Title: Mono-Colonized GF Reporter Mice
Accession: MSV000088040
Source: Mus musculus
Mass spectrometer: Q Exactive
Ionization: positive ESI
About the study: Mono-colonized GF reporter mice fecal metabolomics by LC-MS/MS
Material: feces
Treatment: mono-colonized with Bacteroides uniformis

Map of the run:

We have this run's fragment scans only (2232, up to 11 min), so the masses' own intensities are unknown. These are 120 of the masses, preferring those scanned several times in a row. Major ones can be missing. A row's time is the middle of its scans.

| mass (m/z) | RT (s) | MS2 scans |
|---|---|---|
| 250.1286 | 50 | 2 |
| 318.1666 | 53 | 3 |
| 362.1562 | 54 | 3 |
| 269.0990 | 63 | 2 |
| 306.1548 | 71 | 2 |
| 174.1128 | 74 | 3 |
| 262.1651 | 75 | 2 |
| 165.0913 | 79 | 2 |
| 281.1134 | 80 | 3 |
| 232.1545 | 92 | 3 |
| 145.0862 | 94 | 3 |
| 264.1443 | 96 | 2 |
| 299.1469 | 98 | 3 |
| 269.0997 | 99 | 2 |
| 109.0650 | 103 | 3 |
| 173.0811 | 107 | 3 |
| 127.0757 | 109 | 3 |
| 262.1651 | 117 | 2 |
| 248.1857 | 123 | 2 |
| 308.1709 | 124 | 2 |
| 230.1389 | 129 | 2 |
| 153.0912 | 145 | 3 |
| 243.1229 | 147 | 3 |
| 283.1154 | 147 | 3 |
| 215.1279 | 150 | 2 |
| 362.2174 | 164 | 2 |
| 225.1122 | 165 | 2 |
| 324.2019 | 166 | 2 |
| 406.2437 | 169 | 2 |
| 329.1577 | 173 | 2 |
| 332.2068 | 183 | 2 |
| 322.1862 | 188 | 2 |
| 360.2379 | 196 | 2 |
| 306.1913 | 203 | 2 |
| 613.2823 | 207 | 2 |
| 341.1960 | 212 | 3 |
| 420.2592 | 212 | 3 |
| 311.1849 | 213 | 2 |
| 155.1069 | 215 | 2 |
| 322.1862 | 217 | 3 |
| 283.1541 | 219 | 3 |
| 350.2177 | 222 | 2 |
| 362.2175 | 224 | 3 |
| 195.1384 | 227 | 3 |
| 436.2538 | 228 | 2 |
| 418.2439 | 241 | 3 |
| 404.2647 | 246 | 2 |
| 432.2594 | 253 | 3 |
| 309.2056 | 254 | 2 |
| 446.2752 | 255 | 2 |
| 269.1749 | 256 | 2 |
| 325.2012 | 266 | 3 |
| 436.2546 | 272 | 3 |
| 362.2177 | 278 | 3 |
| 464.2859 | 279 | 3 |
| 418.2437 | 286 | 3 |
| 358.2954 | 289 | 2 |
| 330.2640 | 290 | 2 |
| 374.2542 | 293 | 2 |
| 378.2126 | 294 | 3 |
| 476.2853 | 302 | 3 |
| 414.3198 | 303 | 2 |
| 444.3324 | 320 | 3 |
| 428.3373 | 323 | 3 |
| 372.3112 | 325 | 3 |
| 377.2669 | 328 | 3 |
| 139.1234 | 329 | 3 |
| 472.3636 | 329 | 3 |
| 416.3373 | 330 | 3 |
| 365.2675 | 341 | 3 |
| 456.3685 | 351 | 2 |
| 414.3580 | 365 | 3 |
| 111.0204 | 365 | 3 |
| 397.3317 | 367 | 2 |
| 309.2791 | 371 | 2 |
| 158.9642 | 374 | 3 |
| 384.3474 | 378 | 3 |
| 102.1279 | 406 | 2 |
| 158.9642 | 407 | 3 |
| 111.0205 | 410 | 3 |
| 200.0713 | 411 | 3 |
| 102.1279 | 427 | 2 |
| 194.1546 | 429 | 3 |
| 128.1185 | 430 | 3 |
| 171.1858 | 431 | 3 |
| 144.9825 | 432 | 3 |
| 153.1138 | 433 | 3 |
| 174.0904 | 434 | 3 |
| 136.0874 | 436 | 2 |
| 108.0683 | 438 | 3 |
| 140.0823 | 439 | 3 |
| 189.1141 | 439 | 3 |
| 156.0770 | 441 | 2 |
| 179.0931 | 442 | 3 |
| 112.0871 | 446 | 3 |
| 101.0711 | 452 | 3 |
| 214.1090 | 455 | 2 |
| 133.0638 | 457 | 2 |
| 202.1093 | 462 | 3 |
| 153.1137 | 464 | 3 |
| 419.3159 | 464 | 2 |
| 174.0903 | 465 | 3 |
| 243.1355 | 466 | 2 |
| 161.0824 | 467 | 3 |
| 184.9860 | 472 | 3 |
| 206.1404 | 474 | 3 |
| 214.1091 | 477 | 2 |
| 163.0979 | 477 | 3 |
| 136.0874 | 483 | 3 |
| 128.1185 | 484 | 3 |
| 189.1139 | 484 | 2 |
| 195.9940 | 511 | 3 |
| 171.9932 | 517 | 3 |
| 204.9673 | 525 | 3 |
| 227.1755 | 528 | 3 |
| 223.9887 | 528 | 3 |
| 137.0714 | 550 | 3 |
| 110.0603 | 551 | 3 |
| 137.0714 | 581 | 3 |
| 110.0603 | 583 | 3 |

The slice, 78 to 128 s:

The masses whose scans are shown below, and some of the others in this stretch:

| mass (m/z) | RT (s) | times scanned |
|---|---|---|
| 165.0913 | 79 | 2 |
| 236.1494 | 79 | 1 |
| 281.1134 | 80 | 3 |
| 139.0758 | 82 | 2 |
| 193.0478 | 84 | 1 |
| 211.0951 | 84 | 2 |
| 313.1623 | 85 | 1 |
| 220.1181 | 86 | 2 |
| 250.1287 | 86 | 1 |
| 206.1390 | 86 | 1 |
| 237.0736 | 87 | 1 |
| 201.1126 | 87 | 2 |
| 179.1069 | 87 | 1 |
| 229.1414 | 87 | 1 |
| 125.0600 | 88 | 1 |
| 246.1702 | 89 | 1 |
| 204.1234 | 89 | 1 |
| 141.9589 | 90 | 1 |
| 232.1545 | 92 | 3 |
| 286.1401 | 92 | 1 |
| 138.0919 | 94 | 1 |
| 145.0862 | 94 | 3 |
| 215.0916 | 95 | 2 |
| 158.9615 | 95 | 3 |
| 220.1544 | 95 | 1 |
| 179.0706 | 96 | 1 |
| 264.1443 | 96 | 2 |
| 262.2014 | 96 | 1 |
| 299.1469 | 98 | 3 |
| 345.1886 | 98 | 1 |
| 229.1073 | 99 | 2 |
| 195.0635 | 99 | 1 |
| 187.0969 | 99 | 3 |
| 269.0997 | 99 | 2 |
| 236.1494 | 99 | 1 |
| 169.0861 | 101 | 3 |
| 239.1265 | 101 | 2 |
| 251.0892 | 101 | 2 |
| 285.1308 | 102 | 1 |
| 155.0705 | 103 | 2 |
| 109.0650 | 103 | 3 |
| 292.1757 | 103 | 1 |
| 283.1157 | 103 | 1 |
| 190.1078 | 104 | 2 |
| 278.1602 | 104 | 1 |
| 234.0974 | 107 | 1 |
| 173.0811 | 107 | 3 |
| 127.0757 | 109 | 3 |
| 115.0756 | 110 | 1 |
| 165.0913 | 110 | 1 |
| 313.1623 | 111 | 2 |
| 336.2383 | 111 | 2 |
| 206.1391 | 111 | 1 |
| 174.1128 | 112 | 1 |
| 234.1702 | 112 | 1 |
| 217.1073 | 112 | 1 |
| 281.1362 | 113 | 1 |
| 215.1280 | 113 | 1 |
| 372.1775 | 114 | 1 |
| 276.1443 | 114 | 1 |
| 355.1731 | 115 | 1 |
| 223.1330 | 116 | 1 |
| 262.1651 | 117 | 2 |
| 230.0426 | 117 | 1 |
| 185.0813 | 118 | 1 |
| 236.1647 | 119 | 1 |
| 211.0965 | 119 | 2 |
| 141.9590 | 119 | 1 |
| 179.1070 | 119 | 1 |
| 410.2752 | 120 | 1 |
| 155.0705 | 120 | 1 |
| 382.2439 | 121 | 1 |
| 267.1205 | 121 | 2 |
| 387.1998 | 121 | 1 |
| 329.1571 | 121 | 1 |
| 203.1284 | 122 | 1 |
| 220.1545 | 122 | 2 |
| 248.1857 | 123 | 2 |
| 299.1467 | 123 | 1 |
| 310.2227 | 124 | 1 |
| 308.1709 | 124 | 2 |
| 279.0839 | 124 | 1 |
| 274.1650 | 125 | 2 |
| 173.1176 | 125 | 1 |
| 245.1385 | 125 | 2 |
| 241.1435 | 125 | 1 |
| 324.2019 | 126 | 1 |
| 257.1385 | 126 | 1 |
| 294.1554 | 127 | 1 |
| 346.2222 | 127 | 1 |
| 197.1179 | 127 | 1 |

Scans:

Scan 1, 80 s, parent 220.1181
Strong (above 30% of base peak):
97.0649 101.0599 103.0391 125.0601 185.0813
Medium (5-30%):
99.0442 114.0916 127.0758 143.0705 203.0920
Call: Ion formula C9H18NO5+; adduct and structure open. Estimated probability 1.00.
Peak assignments: 203.0920 C9H15O5+ loss of NH3 | 185.0813 C9H13O4+ loss of H2O + NH3 | 143.0705 C7H11O3+ loss of C2H7NO2 | 127.0758 C7H11O2+ loss of C2H7NO3 | 125.0601 C7H9O2+ | 103.0391 C4H7O3+ | 101.0599 C5H9O2+ | 99.0442 C5H7O2+ | 97.0649 C6H9O+

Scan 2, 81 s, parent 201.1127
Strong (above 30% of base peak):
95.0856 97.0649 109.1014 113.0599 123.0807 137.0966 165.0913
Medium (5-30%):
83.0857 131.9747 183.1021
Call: Ion formula C10H17O4+; adduct and structure open. Estimated probability 1.00.
Peak assignments: 183.1021 C10H15O3+ loss of H2O | 165.0913 C10H13O2+ loss of 2 H2O | 113.0599 C6H9O2+ loss of C4H8O2 | 109.1014 C8H13+ loss of C2H4O4 | 97.0649 C6H9O+ | 95.0856 C7H11+ | 83.0857 C6H11+

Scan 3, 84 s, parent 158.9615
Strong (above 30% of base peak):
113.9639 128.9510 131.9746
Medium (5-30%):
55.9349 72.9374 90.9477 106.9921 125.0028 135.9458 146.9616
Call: Reads as salt cluster ion. Estimated probability 0.80.

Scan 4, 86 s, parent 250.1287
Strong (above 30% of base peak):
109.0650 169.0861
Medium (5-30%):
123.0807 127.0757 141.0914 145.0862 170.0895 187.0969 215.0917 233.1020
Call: Ion formula C10H20NO6+; adduct and structure open. Estimated probability 1.00.
Peak assignments: 233.1020 C10H17O6+ loss of NH3 | 215.0917 C10H15O5+ loss of H2O + NH3 | 187.0969 C9H15O4+ loss of CH5NO2 | 169.0861 C9H13O3+ | 145.0862 C7H13O3+ | 141.0914 C8H13O2+ | 127.0757 C7H11O2+ | 109.0650 C7H9O+

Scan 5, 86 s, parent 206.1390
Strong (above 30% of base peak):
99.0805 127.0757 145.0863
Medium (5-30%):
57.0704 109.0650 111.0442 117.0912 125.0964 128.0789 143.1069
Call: Likely formula C9H16O4 ([M+NH4]+, ion C9H20NO4+). Estimated probability 0.96.
Peak assignments: 145.0863 C7H13O3+ loss of C2H7NO | 143.1069 C8H15O2+ loss of CH5NO2 | 127.0757 C7H11O2+ | 125.0964 C8H13O+ | 117.0912 C6H13O2+ loss of C3H7NO2 | 111.0442 C6H7O2+ | 109.0650 C7H9O+ | 99.0805 C6H11O+ | 57.0704 C4H9+

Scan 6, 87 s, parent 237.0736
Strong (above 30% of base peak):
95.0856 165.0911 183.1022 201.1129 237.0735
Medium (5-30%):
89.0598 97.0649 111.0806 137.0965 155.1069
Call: Best ion formula, uncertain: C10H14NaO5+. Estimated probability 0.56.
Peak assignments: 237.0735 precursor | 111.0806 C7H11O+ | 97.0649 C6H9O+ | 95.0856 C7H11+ | 89.0598 C4H9O2+

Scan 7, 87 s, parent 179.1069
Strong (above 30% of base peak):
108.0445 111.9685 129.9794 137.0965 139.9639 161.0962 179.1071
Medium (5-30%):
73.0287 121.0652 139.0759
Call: Precursor loses H2O to 161.0962. Fragments with one fitting formula: 139.0759 C8H11O2+, 121.0652 C8H9O+, 108.0445 C6H6NO+, 73.0287 C3H5O2+.

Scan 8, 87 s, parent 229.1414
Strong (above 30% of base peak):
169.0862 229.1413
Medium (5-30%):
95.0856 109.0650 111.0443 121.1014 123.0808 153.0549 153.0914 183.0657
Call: Fragments with one fitting formula: 153.0914 C9H13O2+.

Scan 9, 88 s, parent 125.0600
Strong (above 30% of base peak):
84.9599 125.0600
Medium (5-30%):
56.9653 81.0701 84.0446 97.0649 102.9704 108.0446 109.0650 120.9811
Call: Best ion formula, uncertain: C7H9O2+. May be an in-source fragment. Some main peaks are unassigned, so the spectrum may be mixed.

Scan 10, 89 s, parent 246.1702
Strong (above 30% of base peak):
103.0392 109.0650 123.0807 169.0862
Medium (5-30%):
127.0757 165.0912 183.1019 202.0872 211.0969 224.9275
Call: Likely formula C12H20O4 ([M+NH4]+, ion C12H24NO4+). Estimated probability 0.86.
Peak assignments: 183.1019 C10H15O3+ | 169.0862 C9H13O3+ | 165.0912 C10H13O2+ | 127.0757 C7H11O2+ | 109.0650 C7H9O+ | 103.0392 C4H7O3+

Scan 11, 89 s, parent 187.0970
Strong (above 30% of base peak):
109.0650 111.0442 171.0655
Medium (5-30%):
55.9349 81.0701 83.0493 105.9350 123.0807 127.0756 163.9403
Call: Ion formula C9H15O4+; adduct and structure open. Estimated probability 0.96.
Peak assignments: 171.0655 C8H11O4+ loss of CH4 | 127.0756 C7H11O2+ loss of C2H4O2 | 111.0442 C6H7O2+ loss of C3H8O2 | 109.0650 C7H9O+ loss of C2H6O3 | 83.0493 C5H7O+ | 81.0701 C6H9+

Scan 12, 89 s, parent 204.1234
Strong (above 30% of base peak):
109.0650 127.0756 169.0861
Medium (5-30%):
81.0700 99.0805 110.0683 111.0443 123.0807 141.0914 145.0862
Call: Likely formula C9H14O4 ([M+NH4]+, ion C9H18NO4+). Estimated probability 0.95.
Peak assignments: 169.0861 C9H13O3+ loss of H2O + NH3 | 145.0862 C7H13O3+ loss of C2H5NO | 141.0914 C8H13O2+ loss of CH5NO2 | 127.0756 C7H11O2+ loss of C2H7NO2 | 111.0443 C6H7O2+ | 109.0650 C7H9O+ | 99.0805 C6H11O+ | 81.0700 C6H9+
Candidates for C9H14O4 [M+NH4]+, with the chance of each: 3-(2,2-dimethyl-5-oxooxolan-3-yl)propanoic acid, CC1(C)OC(=O)CC1CCC(=O)O: 0.06 | 3-hydroxy-5,5-dimethyl-3-(2-oxopropyl)oxolan-2-one, CC(=O)CC1(O)CC(C)(C)OC1=O: 0.04 | not listed: 0.90

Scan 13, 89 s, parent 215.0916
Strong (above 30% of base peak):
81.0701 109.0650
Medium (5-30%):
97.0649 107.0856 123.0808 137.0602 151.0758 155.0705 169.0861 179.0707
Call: Ion formula C10H15O5+; adduct and structure open. Estimated probability 1.00.
Peak assignments: 179.0707 C10H11O3+ loss of 2 H2O | 169.0861 C9H13O3+ loss of CH2O2 | 155.0705 C8H11O3+ loss of C2H4O2 | 151.0758 C9H11O2+ loss of CH2O2 + H2O | 137.0602 C8H9O2+ loss of C2H6O3 | 109.0650 C7H9O+ | 107.0856 C8H11+ | 97.0649 C6H9O+ | 81.0701 C6H9+

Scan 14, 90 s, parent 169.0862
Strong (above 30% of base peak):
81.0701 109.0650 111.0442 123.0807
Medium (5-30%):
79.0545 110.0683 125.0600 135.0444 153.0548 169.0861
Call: Ion formula C9H13O3+; adduct and structure open. Estimated probability 1.00.
Peak assignments: 169.0861 precursor | 153.0548 C8H9O3+ loss of CH4 | 135.0444 C8H7O2+ | 125.0600 C7H9O2+ loss of C2H4O | 111.0442 C6H7O2+ loss of C3H6O | 109.0650 C7H9O+ loss of C2H4O2 | 81.0701 C6H9+ loss of C3H4O3 | 79.0545 C6H7+ loss of C3H6O3

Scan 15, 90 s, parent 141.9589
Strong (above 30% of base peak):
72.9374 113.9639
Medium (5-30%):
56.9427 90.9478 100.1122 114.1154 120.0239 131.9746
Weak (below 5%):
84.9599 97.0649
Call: Reads as inorganic or metal-containing ion. Estimated probability 0.80.

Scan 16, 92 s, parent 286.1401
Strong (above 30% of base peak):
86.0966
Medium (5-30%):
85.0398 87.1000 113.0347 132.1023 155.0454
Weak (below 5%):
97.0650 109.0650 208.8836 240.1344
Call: Likely formula C12H19N3O5 ([M+H]+, ion C12H20N3O5+). Estimated probability 0.93. Likely class: Carboxylic acids and derivatives.
Peak assignments: 155.0454 C6H7N2O3+ | 132.1023 C6H14NO2+ | 113.0347 C4H5N2O2+ | 86.0966 C5H12N+ | 85.0398 C3H5N2O+
Candidates for C12H19N3O5 [M+H]+, with the chance of each: CC(C)CC(NC(=O)CCC1NC(=O)NC1=O)C(=O)O: 0.26 | not listed: 0.74

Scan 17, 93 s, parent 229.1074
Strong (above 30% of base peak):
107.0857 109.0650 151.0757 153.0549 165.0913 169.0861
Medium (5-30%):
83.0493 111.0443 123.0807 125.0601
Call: Likely formula C11H16O5 ([M+H]+, ion C11H17O5+). Estimated probability 0.91.
Peak assignments: 169.0861 C9H13O3+ loss of C2H4O2 | 165.0913 C10H13O2+ loss of CH2O2 + H2O | 153.0549 C8H9O3+ loss of C3H8O2 | 151.0757 C9H11O2+ loss of C2H6O3 | 125.0601 C7H9O2+ | 111.0443 C6H7O2+ | 109.0650 C7H9O+ | 107.0857 C8H11+ | 83.0493 C5H7O+

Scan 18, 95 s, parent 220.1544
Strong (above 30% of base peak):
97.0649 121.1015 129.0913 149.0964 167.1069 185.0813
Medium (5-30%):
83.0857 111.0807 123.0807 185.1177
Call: Likely formula C10H18O4 ([M+NH4]+, ion C10H22NO4+). Estimated probability 0.99.
Peak assignments: 185.1177 C10H17O3+ loss of H2O + NH3 | 167.1069 C10H15O2+ loss of 2 H2O + NH3 | 149.0964 C10H13O+ | 129.0913 C7H13O2+ loss of C3H9NO2 | 111.0807 C7H11O+ | 97.0649 C6H9O+ | 83.0857 C6H11+

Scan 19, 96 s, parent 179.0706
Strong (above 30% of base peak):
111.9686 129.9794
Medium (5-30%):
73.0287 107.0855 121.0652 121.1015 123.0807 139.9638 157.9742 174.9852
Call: Ion formula C10H11O3+; adduct and structure open. Some main peaks are unassigned, so the spectrum may be mixed.

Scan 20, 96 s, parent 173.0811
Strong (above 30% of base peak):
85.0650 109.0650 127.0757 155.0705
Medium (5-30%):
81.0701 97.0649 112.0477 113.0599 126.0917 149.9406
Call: Ion formula C8H13O4+; adduct and structure open. Estimated probability 1.00.
Peak assignments: 155.0705 C8H11O3+ loss of H2O | 127.0757 C7H11O2+ loss of CH2O2 | 113.0599 C6H9O2+ loss of C2H4O2 | 109.0650 C7H9O+ loss of CH2O2 + H2O | 97.0649 C6H9O+ loss of C2H4O3 | 85.0650 C5H9O+ loss of C3H4O3 | 81.0701 C6H9+ loss of C2H4O4

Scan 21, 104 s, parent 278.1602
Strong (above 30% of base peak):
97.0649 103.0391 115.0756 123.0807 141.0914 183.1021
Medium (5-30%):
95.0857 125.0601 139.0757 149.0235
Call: Ion formula C12H24NO6+; adduct and structure open. Estimated probability 0.99.
Peak assignments: 183.1021 C10H15O3+ | 149.0235 C8H5O3+ | 141.0914 C8H13O2+ | 139.0757 C8H11O2+ | 125.0601 C7H9O2+ | 115.0756 C6H11O2+ | 103.0391 C4H7O3+ | 97.0649 C6H9O+ | 95.0857 C7H11+

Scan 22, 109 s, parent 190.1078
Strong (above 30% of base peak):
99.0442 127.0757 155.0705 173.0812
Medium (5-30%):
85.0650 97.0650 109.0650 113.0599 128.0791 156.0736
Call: Ion formula C8H16NO4+; adduct and structure open. Estimated probability 1.00.
Peak assignments: 173.0812 C8H13O4+ loss of NH3 | 155.0705 C8H11O3+ loss of H2O + NH3 | 127.0757 C7H11O2+ loss of CH5NO2 | 113.0599 C6H9O2+ loss of C2H7NO2 | 109.0650 C7H9O+ | 99.0442 C5H7O2+ loss of C3H9NO2 | 97.0650 C6H9O+ loss of C2H7NO3 | 85.0650 C5H9O+

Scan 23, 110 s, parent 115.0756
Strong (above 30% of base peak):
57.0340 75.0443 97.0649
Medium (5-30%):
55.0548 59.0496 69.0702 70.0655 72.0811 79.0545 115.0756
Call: Formula only (level 4): ion C6H11O2+; adduct uncertain.
Peak assignments: 115.0756 precursor | 97.0649 C6H9O+ loss of H2O | 79.0545 C6H7+ loss of 2 H2O | 75.0443 C3H7O2+ loss of C3H4 | 69.0702 C5H9+ loss of CH2O2 | 59.0496 C3H7O+ loss of C3H4O | 57.0340 C3H5O+ loss of C3H6O | 55.0548 C4H7+ loss of C2H4O2

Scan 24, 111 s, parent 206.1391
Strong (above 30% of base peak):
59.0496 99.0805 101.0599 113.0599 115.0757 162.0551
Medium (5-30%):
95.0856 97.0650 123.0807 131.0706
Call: Likely formula C9H16O4 ([M+NH4]+, ion C9H20NO4+). Estimated probability 0.96.
Peak assignments: 131.0706 C6H11O3+ loss of C3H9NO | 115.0757 C6H11O2+ loss of C3H9NO2 | 113.0599 C6H9O2+ | 101.0599 C5H9O2+ | 99.0805 C6H11O+ | 97.0650 C6H9O+ | 95.0856 C7H11+ | 59.0496 C3H7O+

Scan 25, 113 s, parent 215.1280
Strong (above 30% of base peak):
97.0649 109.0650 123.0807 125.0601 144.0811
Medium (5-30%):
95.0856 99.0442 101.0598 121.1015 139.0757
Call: Likely formula C11H18O4 ([M+H]+, ion C11H19O4+). Estimated probability 0.91.
Peak assignments: 139.0757 C8H11O2+ loss of C3H8O2 | 125.0601 C7H9O2+ loss of C4H10O2 | 109.0650 C7H9O+ | 101.0598 C5H9O2+ | 99.0442 C5H7O2+ | 97.0649 C6H9O+ | 95.0856 C7H11+

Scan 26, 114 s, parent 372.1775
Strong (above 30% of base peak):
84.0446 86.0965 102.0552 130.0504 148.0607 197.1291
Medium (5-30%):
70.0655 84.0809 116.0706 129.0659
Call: Likely formula C16H25N3O7 ([M+H]+, ion C16H26N3O7+). Estimated probability 0.91. Likely class: Polypeptides.
Peak assignments: 197.1291 C10H17N2O2+ | 148.0607 C5H10NO4+ | 130.0504 C5H8NO3+ | 129.0659 C5H9N2O2+ | 116.0706 C5H10NO2+ | 102.0552 C4H8NO2+ | 86.0965 C5H12N+ | 84.0809 C5H10N+ | 84.0446 C4H6NO+ | 70.0655 C4H8N+
Candidates, with the chance of each: CC(C)CC(NC(=O)C1CCC(=O)N1)C(=O)NC(CCC(=O)O)C(=O)O as [M+H]+ (in silico): 0.15 | Glu-Leu-Glu, CC(C)CC(NC(=O)C(N)CCC(=O)O)C(=O)NC(CCC(=O)O)C(=O)O as [M+H-H2O]+: 0.10 | not listed: 0.75

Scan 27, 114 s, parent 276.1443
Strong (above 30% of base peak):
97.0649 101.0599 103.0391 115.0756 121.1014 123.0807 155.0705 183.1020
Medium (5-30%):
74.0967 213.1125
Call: Ion formula C12H22NO6+; adduct and structure open. Estimated probability 0.99.
Peak assignments: 213.1125 C11H17O4+ loss of CH5NO2 | 183.1020 C10H15O3+ loss of C2H7NO3 | 155.0705 C8H11O3+ | 115.0756 C6H11O2+ | 103.0391 C4H7O3+ | 101.0599 C5H9O2+ | 97.0649 C6H9O+

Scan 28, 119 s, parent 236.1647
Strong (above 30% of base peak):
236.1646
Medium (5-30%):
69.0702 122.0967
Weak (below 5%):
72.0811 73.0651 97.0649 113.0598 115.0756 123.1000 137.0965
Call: Ion formula C14H22NO2+; adduct and structure open. Estimated probability 1.00.
Peak assignments: 236.1646 precursor | 122.0967 C8H12N+ | 97.0649 C6H9O+ | 73.0651 C4H9O+ | 69.0702 C5H9+
Candidates for C14H22NO2 [M]+, with the chance of each: 6-(2,4,6-trimethylpyridin-1-ium-1-yl)hexanoic acid, Cc1cc(C)[n+](CCCCCC(=O)O)c(C)c1: 0.13 | CCc1ccc(C)[n+](CCCCCC(=O)O)c1 (in silico): 0.06 | not listed: 0.81

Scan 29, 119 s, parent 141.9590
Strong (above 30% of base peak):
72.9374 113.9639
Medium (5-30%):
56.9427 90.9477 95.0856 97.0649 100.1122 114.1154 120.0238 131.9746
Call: Reads as inorganic or metal-containing ion. Estimated probability 0.80.

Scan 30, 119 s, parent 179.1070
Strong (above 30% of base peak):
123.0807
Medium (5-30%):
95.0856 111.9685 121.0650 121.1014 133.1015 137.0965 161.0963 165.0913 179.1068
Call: Ion formula C11H15O2+; adduct and structure open. Estimated probability 1.00.
Peak assignments: 179.1068 precursor | 165.0913 C10H13O2+ loss of CH2 | 161.0963 C11H13O+ loss of H2O | 133.1015 C10H13+ loss of CH2O2 | 121.0650 C8H9O+ loss of C3H6O | 95.0856 C7H11+ loss of C4H4O2

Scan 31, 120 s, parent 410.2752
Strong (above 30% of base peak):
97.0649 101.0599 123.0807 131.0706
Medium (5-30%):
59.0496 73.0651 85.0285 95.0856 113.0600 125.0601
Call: Likely formula C19H36O8 ([M+NH4]+, ion C19H40NO8+). Estimated probability 0.80.
Peak assignments: 131.0706 C6H11O3+ | 125.0601 C7H9O2+ | 113.0600 C6H9O2+ | 101.0599 C5H9O2+ | 97.0649 C6H9O+ | 95.0856 C7H11+ | 85.0285 C4H5O2+ | 73.0651 C4H9O+ | 59.0496 C3H7O+

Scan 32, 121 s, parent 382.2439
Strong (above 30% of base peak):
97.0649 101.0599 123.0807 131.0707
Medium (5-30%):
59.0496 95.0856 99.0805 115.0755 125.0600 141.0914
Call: Likely formula C17H32O8 ([M+NH4]+, ion C17H36NO8+). Estimated probability 0.80.
Peak assignments: 141.0914 C8H13O2+ | 131.0707 C6H11O3+ | 125.0600 C7H9O2+ | 115.0755 C6H11O2+ | 101.0599 C5H9O2+ | 99.0805 C6H11O+ | 97.0649 C6H9O+ | 95.0856 C7H11+ | 59.0496 C3H7O+

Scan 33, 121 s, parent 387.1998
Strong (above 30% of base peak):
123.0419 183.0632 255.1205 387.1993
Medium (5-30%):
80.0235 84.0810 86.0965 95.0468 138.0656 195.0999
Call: Appears at about the same time as scan 32, and the two masses fit one molecule, C17H32O8, as [M+NH4]+ there and [M+Na]+ here. Going by this scan only: Fragments with one fitting formula: 86.0965 C5H12N+, 84.0810 C5H10N+.

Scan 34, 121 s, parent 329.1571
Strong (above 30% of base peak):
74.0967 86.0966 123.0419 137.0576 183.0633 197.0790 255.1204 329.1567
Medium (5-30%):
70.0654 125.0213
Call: Fragments with one fitting formula: 86.0966 C5H12N+, 74.0967 C4H12N+, 70.0654 C4H8N+.

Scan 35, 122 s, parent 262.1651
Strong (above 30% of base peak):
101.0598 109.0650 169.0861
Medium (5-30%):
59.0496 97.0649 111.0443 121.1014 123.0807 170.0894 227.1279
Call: Likely formula C12H20O5 ([M+NH4]+, ion C12H24NO5+). Estimated probability 0.97.
Peak assignments: 227.1279 C12H19O4+ loss of H2O + NH3 | 169.0861 C9H13O3+ | 111.0443 C6H7O2+ | 109.0650 C7H9O+ | 101.0598 C5H9O2+ | 97.0649 C6H9O+ | 59.0496 C3H7O+

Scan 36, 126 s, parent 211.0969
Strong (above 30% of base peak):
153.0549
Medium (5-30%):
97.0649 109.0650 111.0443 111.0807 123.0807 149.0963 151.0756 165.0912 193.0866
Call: Ion formula C11H15O4+; adduct and structure open. Estimated probability 1.00.
Peak assignments: 193.0866 C11H13O3+ loss of H2O | 165.0912 C10H13O2+ loss of CH2O2 | 153.0549 C8H9O3+ loss of C3H6O | 151.0756 C9H11O2+ loss of C2H4O2 | 149.0963 C10H13O+ loss of CH2O3 | 111.0807 C7H11O+ | 111.0443 C6H7O2+ | 109.0650 C7H9O+ | 97.0649 C6H9O+

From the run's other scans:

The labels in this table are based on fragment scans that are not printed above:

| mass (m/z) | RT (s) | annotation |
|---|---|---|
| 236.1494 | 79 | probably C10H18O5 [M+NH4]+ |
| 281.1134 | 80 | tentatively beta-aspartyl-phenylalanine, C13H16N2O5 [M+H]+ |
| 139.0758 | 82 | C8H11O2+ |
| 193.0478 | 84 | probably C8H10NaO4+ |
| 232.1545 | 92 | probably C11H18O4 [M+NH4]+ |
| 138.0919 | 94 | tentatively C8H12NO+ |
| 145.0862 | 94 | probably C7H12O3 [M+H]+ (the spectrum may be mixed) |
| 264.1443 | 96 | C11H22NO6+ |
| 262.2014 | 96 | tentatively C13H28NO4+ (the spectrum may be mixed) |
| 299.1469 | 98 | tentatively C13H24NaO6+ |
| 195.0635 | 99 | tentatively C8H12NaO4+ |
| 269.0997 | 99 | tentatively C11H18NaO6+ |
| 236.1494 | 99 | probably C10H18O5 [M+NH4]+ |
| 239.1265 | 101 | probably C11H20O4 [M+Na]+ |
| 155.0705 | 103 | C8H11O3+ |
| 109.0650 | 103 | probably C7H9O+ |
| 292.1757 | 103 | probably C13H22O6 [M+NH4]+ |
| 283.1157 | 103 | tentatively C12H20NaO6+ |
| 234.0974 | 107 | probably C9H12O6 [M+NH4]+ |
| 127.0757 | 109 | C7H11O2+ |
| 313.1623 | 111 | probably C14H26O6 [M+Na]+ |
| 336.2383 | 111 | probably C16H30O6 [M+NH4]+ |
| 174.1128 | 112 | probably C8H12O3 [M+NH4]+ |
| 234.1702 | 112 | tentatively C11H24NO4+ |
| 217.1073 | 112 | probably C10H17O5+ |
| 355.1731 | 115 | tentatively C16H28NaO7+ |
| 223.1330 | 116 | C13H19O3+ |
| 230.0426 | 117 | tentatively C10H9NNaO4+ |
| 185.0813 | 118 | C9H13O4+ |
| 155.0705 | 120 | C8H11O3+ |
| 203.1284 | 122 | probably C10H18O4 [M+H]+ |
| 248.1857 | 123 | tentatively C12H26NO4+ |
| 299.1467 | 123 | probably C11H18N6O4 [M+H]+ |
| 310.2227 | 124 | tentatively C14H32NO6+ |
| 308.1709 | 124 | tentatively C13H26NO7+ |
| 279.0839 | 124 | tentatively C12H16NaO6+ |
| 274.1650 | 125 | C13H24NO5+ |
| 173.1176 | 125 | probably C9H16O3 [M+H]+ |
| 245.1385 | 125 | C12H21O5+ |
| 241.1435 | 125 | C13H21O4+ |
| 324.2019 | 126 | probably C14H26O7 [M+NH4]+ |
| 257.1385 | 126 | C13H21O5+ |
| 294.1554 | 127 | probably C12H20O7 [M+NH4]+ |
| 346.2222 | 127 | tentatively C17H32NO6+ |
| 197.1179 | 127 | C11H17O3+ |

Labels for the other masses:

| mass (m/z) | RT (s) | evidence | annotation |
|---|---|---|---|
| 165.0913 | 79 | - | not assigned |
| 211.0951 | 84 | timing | probably [M+Na]+ of the molecule that gives 206.1390 (C9H16O4) |
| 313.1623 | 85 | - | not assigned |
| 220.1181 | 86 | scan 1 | C9H18NO5+ |
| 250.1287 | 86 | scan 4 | C10H20NO6+ |
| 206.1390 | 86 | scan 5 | probably C9H16O4 [M+NH4]+ |
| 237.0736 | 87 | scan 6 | tentatively C10H14NaO5+ |
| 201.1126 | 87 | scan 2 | C10H17O4+ |
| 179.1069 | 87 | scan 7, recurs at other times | not assigned (perhaps background, or a peak's tail) |
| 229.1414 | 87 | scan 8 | not assigned |
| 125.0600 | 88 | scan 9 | tentatively C7H9O2+ (the spectrum may be mixed) |
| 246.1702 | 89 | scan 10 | probably C12H20O4 [M+NH4]+ |
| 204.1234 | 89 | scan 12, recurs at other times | probably C9H14O4 [M+NH4]+ (perhaps background, or a peak's tail) |
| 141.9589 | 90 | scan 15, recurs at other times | probably an inorganic or metal-containing ion (perhaps background, or a peak's tail) |
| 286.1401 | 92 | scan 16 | probably C12H19N3O5 [M+H]+ |
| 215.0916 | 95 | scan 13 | C10H15O5+ |
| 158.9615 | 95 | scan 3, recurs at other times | probably a salt cluster ion (perhaps background, or a peak's tail) |
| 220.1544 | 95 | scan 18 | probably C10H18O4 [M+NH4]+ |
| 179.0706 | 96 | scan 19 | probably C10H11O3+ (the spectrum may be mixed) |
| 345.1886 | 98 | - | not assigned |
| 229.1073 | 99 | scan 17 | probably C11H16O5 [M+H]+ |
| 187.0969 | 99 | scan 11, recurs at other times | C9H15O4+ (perhaps background, or a peak's tail) |
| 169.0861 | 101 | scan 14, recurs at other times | C9H13O3+ (perhaps background, or a peak's tail) |
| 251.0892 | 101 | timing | probably [M+Na]+ of the molecule that gives 229.1073 (C11H16O5) |
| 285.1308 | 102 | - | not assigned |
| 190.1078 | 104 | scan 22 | C8H16NO4+ |
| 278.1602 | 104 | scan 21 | C12H24NO6+ |
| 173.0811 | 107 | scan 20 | C8H13O4+ |
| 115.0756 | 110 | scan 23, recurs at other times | C6H11O2+ (perhaps background, or a peak's tail) |
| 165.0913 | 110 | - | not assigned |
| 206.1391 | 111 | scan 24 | probably C9H16O4 [M+NH4]+ |
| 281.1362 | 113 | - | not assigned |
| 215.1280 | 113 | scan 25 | probably C11H18O4 [M+H]+ |
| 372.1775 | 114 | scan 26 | probably C16H25N3O7 [M+H]+ |
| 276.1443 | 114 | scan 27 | C12H22NO6+ |
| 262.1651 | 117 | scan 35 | probably C12H20O5 [M+NH4]+ |
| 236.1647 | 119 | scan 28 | C14H22NO2+ |
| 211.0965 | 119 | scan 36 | C11H15O4+ |
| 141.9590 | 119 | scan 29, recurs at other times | probably an inorganic or metal-containing ion (perhaps background, or a peak's tail) |
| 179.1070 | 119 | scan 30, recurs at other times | C11H15O2+ (perhaps background, or a peak's tail) |
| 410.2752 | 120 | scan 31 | probably C19H36O8 [M+NH4]+ |
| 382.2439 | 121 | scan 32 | probably C17H32O8 [M+NH4]+ |
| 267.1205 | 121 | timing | probably [M+Na]+ of the molecule that gives 262.1651 (C12H20O5) |
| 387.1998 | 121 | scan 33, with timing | probably [M+Na]+ of the molecule that gives 382.2439 (C17H32O8) |
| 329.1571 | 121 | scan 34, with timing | probably [M+Na]+ of the molecule that gives 324.2019 (C14H26O7) |
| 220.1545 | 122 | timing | probably [M+NH4]+ of the molecule that gives 203.1284 (C10H18O4) |

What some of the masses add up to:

- At 86 s, 2 masses probably come from one molecule, C9H16O4: 206.1390 [M+NH4]+ and 211.0951 [M+Na]+.
- At 99 s, 2 masses probably come from one molecule, C11H16O5: 229.1073 [M+H]+ and 251.0892 [M+Na]+.
- At 117 s, 2 masses probably come from one molecule, C12H20O5: 262.1651 [M+NH4]+ and 267.1205 [M+Na]+.
- At 121 s, 2 masses probably come from one molecule, C17H32O8: 382.2439 [M+NH4]+ and 387.1998 [M+Na]+.
- At 122 s, 2 masses probably come from one molecule, C10H18O4: 203.1284 [M+H]+ and 220.1545 [M+NH4]+.
- At 126 s, 2 masses probably come from one molecule, C14H26O7: 324.2019 [M+NH4]+ and 329.1571 [M+Na]+.